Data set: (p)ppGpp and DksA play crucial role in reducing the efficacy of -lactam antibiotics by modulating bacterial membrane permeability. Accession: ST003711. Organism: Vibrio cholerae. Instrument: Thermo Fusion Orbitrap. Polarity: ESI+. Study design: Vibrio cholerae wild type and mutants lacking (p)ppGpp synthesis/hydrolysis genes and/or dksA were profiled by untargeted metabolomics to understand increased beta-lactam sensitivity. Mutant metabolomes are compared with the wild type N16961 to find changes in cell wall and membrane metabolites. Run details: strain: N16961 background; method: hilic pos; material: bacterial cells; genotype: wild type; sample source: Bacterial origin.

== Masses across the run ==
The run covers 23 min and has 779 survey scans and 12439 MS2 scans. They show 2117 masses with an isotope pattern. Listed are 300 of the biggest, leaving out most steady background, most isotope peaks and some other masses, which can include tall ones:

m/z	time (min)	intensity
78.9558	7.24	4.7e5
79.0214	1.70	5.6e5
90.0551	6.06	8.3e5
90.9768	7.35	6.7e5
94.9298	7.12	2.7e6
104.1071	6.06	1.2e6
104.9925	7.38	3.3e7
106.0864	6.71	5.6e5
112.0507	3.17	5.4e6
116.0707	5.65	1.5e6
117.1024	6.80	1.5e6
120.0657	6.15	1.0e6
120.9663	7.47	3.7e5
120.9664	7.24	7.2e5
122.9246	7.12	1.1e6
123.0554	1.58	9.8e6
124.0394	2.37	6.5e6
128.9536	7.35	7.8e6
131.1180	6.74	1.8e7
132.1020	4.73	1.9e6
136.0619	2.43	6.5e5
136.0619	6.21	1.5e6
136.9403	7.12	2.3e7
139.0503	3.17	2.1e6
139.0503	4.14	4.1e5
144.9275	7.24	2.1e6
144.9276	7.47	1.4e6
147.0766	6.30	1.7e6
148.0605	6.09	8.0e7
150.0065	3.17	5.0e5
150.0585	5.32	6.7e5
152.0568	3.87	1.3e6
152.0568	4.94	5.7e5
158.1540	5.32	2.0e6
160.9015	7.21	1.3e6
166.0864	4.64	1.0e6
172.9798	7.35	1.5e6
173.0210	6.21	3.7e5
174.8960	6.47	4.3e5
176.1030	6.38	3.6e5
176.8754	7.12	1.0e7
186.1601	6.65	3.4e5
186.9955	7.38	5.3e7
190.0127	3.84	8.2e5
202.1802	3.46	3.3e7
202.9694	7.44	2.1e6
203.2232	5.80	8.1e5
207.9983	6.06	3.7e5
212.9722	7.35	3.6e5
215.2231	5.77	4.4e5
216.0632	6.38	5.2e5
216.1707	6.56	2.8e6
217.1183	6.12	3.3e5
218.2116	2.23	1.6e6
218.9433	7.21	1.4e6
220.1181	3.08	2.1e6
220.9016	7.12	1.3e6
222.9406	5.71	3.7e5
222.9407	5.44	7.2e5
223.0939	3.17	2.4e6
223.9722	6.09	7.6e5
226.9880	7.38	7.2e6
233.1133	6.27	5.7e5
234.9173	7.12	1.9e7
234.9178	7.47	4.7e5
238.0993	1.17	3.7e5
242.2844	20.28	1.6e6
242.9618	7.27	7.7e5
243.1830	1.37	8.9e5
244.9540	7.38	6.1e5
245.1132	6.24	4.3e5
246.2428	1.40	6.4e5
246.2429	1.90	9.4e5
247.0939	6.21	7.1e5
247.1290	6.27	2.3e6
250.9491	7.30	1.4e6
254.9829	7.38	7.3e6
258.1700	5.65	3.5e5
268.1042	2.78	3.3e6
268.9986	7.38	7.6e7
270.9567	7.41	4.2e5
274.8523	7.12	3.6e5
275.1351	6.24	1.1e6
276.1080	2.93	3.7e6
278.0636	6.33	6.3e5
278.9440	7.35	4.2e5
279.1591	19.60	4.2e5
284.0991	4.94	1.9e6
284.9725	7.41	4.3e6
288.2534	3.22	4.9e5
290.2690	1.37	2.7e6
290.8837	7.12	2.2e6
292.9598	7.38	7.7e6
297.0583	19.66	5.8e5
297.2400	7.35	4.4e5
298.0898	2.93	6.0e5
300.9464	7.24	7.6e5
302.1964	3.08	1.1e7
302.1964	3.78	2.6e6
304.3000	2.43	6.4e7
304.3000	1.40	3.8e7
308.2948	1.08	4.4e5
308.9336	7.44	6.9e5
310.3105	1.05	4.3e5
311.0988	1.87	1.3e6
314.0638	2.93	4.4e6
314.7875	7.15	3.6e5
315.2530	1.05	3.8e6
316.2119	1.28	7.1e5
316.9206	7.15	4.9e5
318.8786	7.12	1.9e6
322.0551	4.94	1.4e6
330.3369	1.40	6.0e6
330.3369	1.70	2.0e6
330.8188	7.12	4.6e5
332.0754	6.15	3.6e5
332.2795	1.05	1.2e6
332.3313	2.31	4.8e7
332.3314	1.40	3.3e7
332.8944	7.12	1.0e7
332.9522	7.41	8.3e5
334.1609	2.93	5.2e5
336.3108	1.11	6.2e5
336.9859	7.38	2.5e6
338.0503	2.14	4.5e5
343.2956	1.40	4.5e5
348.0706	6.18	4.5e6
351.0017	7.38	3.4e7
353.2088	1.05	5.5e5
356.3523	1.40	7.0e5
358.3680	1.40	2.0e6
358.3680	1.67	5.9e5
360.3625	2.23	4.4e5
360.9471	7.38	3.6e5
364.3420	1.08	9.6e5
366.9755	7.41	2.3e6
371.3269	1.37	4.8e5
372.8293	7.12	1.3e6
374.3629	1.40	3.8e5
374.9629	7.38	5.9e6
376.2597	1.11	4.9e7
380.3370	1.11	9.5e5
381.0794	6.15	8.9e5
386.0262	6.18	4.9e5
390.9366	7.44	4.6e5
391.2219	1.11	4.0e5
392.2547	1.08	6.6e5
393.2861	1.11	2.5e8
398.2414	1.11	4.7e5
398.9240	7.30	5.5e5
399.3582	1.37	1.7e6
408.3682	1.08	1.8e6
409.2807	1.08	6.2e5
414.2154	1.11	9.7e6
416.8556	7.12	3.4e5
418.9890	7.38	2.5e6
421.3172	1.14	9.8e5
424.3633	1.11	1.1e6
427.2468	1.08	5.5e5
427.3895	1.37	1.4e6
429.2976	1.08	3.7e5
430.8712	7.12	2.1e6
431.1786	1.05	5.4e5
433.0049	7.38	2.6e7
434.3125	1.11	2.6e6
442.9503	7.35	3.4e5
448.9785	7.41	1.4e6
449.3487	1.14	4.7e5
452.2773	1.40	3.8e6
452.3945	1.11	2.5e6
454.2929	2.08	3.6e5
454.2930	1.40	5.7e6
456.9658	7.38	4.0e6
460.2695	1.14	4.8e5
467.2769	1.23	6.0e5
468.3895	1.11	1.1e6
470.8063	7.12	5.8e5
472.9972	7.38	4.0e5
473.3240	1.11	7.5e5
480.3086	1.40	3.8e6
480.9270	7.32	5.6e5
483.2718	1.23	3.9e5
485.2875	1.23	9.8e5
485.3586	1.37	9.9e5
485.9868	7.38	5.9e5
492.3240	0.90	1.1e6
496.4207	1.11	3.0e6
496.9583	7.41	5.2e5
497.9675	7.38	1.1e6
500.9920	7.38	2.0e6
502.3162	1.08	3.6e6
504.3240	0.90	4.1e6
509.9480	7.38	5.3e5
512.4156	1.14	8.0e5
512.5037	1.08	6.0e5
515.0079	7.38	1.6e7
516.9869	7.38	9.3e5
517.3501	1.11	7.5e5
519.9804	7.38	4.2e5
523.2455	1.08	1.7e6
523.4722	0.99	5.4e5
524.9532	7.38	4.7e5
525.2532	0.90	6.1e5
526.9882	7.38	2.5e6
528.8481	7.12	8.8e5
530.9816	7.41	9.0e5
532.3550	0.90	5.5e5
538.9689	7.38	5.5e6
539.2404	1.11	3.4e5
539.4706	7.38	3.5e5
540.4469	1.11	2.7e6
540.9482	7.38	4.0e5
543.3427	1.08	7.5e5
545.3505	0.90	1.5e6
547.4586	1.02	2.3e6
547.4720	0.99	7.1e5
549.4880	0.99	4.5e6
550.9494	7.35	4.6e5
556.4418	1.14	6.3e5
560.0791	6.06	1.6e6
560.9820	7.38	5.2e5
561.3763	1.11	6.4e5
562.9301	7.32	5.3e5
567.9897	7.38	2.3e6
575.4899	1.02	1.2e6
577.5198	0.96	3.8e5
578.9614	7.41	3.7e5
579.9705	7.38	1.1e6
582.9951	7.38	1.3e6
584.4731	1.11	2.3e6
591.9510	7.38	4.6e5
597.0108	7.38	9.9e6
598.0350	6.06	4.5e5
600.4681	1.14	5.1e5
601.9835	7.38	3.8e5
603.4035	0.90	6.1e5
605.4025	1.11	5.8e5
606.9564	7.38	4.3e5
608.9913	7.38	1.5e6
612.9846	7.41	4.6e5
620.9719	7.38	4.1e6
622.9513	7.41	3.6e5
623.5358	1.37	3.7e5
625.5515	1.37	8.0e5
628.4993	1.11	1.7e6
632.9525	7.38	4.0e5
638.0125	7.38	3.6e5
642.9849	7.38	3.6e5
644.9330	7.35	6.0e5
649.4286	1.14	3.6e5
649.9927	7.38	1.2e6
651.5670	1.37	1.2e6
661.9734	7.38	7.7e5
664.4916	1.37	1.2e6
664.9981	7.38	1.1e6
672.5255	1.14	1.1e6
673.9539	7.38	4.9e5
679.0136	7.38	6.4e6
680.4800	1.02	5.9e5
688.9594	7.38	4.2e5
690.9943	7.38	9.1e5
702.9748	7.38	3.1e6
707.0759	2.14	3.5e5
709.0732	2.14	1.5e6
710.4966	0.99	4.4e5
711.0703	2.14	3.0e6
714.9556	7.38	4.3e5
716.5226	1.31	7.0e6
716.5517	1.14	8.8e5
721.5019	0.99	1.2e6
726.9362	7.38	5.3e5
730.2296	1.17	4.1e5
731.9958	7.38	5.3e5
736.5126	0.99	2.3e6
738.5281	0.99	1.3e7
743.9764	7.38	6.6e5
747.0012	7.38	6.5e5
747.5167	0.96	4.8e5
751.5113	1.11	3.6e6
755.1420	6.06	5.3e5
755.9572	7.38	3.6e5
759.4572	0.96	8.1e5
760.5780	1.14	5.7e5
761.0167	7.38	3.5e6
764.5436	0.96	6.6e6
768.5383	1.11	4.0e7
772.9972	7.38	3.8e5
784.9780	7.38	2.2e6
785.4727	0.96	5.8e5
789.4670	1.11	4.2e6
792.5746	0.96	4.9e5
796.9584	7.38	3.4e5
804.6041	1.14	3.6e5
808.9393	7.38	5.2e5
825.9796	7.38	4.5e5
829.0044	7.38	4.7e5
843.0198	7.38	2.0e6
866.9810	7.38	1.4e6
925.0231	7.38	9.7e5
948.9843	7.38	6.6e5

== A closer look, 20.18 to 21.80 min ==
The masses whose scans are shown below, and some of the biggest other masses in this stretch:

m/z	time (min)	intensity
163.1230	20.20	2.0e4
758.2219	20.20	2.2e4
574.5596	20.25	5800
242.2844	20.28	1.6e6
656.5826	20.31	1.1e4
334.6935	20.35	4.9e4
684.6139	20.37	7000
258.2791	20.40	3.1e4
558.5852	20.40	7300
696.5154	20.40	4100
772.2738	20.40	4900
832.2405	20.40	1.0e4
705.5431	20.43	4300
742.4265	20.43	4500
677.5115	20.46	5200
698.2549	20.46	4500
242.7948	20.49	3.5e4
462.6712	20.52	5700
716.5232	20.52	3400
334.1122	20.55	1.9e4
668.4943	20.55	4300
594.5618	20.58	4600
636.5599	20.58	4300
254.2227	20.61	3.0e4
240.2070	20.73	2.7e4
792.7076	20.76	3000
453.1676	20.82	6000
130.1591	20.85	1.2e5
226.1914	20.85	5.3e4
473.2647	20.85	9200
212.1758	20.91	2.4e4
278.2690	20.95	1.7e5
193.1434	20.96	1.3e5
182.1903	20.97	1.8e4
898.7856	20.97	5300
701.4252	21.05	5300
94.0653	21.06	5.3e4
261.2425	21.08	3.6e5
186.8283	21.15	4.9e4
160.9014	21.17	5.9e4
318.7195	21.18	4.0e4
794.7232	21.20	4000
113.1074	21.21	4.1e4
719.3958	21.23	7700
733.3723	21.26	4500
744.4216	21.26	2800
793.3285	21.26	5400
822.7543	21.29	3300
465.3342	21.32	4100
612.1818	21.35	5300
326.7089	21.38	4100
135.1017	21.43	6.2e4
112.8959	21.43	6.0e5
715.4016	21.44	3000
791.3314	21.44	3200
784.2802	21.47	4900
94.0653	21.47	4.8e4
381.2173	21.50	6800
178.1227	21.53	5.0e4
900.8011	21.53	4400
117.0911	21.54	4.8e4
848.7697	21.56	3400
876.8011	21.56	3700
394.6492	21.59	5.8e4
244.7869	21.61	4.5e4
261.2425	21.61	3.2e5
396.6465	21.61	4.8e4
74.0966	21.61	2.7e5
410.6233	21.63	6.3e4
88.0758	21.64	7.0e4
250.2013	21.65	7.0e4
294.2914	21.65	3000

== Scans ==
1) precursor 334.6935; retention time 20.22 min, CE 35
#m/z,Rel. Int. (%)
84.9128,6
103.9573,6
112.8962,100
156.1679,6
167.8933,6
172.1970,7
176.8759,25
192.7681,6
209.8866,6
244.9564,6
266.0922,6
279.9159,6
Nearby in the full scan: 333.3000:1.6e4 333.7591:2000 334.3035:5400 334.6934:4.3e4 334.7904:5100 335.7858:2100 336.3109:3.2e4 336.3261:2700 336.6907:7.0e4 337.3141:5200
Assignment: Likely inorganic or metal-containing ion. (p = 0.65)

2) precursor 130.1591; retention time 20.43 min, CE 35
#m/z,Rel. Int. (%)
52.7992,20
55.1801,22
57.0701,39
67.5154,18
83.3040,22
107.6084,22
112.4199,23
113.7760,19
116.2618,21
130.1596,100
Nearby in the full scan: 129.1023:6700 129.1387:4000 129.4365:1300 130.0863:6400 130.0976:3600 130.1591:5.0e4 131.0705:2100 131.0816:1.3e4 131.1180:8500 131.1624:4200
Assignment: Ion formula C8H20N+; adduct and structure open. A better scan would help confirm this. Some main peaks are unassigned, so the spectrum may be mixed.

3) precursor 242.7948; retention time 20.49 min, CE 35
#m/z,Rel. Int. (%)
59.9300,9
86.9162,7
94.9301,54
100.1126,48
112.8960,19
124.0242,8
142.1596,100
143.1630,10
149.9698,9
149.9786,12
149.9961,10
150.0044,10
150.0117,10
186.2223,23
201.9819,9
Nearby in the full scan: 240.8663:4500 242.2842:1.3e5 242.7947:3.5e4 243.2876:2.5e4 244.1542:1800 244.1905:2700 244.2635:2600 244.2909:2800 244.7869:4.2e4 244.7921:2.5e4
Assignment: Formula: undetermined. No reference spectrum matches. The spectrum may be mixed.

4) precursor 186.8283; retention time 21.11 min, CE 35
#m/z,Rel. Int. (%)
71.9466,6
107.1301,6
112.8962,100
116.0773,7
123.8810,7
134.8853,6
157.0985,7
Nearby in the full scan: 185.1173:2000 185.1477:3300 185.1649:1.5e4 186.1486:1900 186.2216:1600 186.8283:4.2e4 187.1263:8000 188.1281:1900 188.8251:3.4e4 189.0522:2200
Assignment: Likely inorganic or metal-containing ion. (p = 0.65)

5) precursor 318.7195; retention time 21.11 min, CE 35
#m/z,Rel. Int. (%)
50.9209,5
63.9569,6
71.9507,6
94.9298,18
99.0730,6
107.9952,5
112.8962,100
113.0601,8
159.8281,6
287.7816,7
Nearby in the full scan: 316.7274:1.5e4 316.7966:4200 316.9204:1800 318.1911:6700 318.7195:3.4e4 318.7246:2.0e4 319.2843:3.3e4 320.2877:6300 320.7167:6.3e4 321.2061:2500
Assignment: Likely inorganic or metal-containing ion. (p = 0.80) The spectrum may be mixed.

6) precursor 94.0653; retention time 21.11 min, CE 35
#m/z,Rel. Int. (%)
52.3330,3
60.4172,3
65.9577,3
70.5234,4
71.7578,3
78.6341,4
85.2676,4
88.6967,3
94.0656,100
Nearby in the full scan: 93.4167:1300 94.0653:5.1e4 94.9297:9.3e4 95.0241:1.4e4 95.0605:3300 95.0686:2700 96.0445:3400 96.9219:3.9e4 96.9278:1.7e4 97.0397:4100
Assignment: Ion formula C6H8N+; adduct and structure open. A better scan would help confirm this.

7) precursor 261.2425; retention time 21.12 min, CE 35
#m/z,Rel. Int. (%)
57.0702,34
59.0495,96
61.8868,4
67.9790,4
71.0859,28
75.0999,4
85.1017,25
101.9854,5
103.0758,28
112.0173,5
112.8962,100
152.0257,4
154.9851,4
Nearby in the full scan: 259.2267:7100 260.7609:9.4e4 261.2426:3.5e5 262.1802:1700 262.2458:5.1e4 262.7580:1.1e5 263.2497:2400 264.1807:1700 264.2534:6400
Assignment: Ion C15H33O3+, likely [M+H]+ of C15H32O3; structure open. (p = 0.96). Class: Organooxygen compounds.
Possible structures for C15H32O3 [M+H]+ (probability):
1-[2-(2-methoxyethoxy)ethoxy]decane, CCCCCCCCCCOCCOCCOC 45%
not listed 55%
Fragment ions:
103.0758 = C5H11O2+
85.1017 = C6H13+
71.0859 = C5H11+
59.0495 = C3H7O+
57.0702 = C4H9+

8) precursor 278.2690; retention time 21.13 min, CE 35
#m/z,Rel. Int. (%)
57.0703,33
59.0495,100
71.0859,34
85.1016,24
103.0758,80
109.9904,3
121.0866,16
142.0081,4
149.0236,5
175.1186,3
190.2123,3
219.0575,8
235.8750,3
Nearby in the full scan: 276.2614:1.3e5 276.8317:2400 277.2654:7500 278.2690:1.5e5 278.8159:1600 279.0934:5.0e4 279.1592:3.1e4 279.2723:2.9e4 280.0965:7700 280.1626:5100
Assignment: [M+NH4]+ of C15H32O3; a weak lead is 1-[2-(2-methoxyethoxy)ethoxy]decane, CCCCCCCCCCOCCOCCOC or something close to it. (p = 0.52). Class: Organooxygen compounds.
Fragment ions:
121.0866 = C5H13O3+
103.0758 = C5H11O2+
85.1016 = C6H13+
71.0859 = C5H11+
59.0495 = C3H7O+
57.0703 = C4H9+

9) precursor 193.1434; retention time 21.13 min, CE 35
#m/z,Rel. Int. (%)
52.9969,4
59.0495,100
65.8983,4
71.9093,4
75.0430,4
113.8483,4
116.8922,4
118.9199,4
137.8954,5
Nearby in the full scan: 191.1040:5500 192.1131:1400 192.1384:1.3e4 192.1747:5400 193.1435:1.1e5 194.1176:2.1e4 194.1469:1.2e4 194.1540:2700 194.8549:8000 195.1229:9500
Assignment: Best ion formula, uncertain: C9H21O4+. (p = 0.73).
Fragment ions:
59.0495 = C3H7O+

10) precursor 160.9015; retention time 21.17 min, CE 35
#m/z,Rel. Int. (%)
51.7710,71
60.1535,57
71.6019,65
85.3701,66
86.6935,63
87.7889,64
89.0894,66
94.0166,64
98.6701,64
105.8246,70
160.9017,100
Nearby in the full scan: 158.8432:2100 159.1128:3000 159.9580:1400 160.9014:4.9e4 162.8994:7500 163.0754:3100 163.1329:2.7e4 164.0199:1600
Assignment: Likely inorganic or metal-containing ion. A better scan would help confirm this. (p = 0.78)

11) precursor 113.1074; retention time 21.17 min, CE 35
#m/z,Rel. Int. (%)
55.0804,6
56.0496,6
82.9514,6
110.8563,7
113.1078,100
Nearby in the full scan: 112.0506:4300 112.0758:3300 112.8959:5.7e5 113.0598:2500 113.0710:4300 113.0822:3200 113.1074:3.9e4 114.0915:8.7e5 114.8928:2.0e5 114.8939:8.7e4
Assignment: Ion C6H13N2+, likely [M+H]+ of C6H12N2; structure open. The spectrum may be mixed.

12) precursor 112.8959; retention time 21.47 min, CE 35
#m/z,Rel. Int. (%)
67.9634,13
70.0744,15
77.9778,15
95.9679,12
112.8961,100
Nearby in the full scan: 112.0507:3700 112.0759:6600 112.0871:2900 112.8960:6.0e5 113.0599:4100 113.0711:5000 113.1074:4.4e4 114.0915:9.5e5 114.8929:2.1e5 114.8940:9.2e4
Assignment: Likely inorganic or metal-containing ion. (p = 0.65)

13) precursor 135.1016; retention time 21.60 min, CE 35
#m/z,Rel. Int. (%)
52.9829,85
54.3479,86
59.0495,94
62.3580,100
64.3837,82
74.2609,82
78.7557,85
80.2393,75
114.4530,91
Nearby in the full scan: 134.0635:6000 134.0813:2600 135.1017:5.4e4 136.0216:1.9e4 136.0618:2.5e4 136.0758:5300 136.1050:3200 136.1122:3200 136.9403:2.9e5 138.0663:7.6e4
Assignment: Ion formula C6H15O3+; adduct and structure open. A better scan would help confirm this. Some main peaks are unassigned, so the spectrum may be mixed.

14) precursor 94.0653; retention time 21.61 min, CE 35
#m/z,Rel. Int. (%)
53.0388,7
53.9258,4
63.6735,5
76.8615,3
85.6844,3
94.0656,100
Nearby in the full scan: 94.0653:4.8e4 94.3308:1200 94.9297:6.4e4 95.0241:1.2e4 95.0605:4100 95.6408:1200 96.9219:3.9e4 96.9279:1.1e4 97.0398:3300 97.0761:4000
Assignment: Ion formula C6H8N+; adduct and structure open.

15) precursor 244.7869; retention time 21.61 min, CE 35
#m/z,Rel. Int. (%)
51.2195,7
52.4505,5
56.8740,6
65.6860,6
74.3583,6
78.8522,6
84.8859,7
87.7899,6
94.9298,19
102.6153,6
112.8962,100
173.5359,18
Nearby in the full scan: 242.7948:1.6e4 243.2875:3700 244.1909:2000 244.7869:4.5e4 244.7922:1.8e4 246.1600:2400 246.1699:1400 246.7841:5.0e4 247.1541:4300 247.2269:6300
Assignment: Likely inorganic or metal-containing ion. A better scan would help confirm this. (p = 0.78)

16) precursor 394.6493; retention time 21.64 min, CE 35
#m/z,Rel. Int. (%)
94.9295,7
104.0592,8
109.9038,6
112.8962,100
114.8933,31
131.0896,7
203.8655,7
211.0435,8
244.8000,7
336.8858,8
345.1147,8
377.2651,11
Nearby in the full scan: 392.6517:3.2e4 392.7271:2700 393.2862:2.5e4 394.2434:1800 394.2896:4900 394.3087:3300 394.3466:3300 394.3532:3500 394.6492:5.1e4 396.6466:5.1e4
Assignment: Likely inorganic or metal-containing ion. A better scan would help confirm this. (p = 0.78)

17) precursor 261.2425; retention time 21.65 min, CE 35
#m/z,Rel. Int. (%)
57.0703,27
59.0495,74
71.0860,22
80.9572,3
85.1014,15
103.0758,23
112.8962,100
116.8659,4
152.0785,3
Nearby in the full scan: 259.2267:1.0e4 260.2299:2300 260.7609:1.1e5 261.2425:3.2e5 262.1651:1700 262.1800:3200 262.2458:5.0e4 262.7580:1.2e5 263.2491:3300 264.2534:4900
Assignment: Ion C15H33O3+, likely [M+H]+ of C15H32O3; structure open. (p = 0.96). Class: Organooxygen compounds.
Possible structures for C15H32O3 [M+H]+ (probability):
1-[2-(2-methoxyethoxy)ethoxy]decane, CCCCCCCCCCOCCOCCOC 45%
not listed 55%
Fragment ions:
103.0758 = C5H11O2+
85.1014 = C6H13+
71.0860 = C5H11+
59.0495 = C3H7O+
57.0703 = C4H9+

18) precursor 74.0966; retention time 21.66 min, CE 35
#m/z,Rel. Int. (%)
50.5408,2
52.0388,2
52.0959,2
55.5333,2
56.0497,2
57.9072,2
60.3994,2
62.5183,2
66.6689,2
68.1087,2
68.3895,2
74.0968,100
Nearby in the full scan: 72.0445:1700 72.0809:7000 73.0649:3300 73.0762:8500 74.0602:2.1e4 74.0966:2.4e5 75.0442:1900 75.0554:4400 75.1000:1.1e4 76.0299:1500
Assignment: Best ion formula, uncertain: C4H12N+.

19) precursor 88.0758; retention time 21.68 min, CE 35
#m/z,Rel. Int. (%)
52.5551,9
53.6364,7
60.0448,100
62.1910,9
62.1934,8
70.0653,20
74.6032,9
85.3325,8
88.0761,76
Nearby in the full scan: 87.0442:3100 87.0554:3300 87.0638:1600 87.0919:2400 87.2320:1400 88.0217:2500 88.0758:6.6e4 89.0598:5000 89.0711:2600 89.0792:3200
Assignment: Ion C4H10NO+, likely [M+H]+ of C4H9NO; structure open. (p = 0.78).
Possible structures for C4H9NO [M+H]+ (probability):
N-ethylacetamide, CCNC(C)=O 27%
Butyramide, CCCC(N)=O 8%
not listed 65%
Fragment ions:
88.0761 = precursor
70.0653 = C4H8N+ (loss of H2O)
60.0448 = C2H6NO+ (loss of C2H4)

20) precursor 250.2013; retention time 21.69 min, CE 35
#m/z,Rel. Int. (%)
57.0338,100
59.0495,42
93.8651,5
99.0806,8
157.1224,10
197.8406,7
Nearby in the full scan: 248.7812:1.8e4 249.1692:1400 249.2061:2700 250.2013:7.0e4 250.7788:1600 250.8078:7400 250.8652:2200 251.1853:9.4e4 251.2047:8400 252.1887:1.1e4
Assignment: Best ion formula, uncertain: C12H28NO4+. (p = 0.67).
Possible structures for C12H24O4 [M+NH4]+ (probability):
C=CCOCC(C)OCC(C)OCC(C)O 31%
2-[2-(2-prop-2-enoxypropoxy)propoxy]propan-1-ol, C=CCOC(C)COC(C)COC(C)CO 5%
not listed 64%
Fragment ions:
157.1224 = C9H17O2+
99.0806 = C6H11O+
59.0495 = C3H7O+
57.0338 = C3H5O+

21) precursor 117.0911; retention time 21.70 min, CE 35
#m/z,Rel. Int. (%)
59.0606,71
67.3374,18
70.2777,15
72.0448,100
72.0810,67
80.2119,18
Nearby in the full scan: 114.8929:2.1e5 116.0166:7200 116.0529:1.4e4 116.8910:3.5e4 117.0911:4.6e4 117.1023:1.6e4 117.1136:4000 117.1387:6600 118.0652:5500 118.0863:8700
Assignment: Best ion formula, uncertain: C6H13O2+. Some main peaks are unassigned, so the spectrum may be mixed. The spectrum may be mixed.

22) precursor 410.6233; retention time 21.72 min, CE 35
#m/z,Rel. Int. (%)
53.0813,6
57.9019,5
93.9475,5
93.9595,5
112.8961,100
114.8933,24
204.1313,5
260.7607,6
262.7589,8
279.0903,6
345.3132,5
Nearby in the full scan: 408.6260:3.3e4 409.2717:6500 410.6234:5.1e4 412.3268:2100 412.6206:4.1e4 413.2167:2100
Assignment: Likely inorganic or metal-containing ion. A better scan would help confirm this. (p = 0.78)

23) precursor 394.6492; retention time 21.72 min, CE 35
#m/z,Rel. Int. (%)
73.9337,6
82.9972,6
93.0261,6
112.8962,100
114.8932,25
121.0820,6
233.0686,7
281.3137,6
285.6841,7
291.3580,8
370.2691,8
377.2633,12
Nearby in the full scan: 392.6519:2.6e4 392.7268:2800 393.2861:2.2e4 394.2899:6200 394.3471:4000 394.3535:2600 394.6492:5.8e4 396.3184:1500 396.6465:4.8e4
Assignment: Likely inorganic or metal-containing ion. A better scan would help confirm this. (p = 0.78)

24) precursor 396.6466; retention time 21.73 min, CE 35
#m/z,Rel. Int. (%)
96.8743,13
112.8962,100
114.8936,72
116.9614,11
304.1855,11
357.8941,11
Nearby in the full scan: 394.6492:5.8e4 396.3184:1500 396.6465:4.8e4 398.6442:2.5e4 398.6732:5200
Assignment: Likely inorganic or metal-containing ion. (p = 0.65)

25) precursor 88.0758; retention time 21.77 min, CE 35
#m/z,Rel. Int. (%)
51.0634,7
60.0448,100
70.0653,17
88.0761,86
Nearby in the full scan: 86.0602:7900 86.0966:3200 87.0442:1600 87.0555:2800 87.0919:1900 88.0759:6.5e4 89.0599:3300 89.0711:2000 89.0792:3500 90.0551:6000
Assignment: Ion C4H10NO+, likely [M+H]+ of C4H9NO; structure open. (p = 0.83).
Fragment ions:
88.0761 = precursor
70.0653 = C4H8N+ (loss of H2O)
60.0448 = C2H6NO+ (loss of C2H4)

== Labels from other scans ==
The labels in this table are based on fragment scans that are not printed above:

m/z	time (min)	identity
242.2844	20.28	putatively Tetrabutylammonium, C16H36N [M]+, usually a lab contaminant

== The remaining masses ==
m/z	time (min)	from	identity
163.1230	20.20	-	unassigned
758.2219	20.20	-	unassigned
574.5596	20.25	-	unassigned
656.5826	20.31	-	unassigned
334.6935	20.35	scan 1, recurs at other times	probably an inorganic or metal-containing ion (perhaps background, or a peak's tail)
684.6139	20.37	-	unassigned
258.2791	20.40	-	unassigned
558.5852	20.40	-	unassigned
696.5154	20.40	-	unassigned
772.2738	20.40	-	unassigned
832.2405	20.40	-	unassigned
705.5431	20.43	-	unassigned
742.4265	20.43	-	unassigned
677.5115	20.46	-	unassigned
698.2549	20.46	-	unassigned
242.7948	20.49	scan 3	unassigned
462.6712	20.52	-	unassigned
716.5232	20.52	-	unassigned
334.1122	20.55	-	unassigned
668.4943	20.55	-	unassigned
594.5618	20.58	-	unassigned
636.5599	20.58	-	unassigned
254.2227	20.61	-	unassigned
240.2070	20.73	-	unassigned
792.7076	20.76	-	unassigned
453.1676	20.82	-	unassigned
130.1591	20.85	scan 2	probably C8H20N+ (the spectrum may be mixed)
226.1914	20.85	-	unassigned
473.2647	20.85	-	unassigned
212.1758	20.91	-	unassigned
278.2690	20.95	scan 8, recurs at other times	tentatively 1-[2-(2-methoxyethoxy)ethoxy]decane or an isomer, C15H32O3 [M+NH4]+, usually a lab contaminant (perhaps background, or a peak's tail)
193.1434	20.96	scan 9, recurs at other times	tentatively C9H21O4+ (perhaps background, or a peak's tail)
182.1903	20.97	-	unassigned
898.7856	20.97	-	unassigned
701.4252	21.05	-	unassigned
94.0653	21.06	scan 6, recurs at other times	probably C6H8N+ (perhaps background, or a peak's tail)
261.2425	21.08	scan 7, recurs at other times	probably C15H32O3 [M+H]+ (perhaps background, or a peak's tail)
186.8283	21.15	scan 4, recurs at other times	probably an inorganic or metal-containing ion (perhaps background, or a peak's tail)
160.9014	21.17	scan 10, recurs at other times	probably an inorganic or metal-containing ion (perhaps background, or a peak's tail)
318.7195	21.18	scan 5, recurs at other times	probably an inorganic or metal-containing ion (perhaps background, or a peak's tail)
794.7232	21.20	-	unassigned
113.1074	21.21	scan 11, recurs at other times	probably C6H12N2 [M+H]+ (the spectrum may be mixed) (perhaps background, or a peak's tail)
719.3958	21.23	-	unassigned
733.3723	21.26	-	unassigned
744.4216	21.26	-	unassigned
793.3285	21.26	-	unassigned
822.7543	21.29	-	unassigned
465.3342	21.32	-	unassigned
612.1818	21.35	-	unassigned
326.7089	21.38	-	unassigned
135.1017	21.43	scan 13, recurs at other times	probably C6H15O3+ (the spectrum may be mixed) (perhaps background, or a peak's tail)
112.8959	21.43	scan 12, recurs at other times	probably an inorganic or metal-containing ion (perhaps background, or a peak's tail)
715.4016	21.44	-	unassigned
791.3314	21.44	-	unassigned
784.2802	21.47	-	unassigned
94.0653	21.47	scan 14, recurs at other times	probably C6H8N+ (perhaps background, or a peak's tail)
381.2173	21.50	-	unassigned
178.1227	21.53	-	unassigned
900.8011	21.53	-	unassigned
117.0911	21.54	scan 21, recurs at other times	tentatively C6H13O2+ (the spectrum may be mixed) (perhaps background, or a peak's tail)
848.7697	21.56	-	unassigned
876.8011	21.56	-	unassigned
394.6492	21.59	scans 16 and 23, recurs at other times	probably an inorganic or metal-containing ion (perhaps background, or a peak's tail)
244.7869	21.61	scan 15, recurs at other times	probably an inorganic or metal-containing ion (perhaps background, or a peak's tail)
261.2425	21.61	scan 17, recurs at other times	probably C15H32O3 [M+H]+ (perhaps background, or a peak's tail)
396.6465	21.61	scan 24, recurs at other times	probably an inorganic or metal-containing ion (perhaps background, or a peak's tail)
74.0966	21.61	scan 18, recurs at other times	tentatively C4H12N+ (perhaps background, or a peak's tail)
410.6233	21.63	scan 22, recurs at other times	probably an inorganic or metal-containing ion (perhaps background, or a peak's tail)
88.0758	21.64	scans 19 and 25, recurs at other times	probably C4H9NO [M+H]+ (perhaps background, or a peak's tail)
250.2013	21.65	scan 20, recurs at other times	tentatively C12H28NO4+ (perhaps background, or a peak's tail)
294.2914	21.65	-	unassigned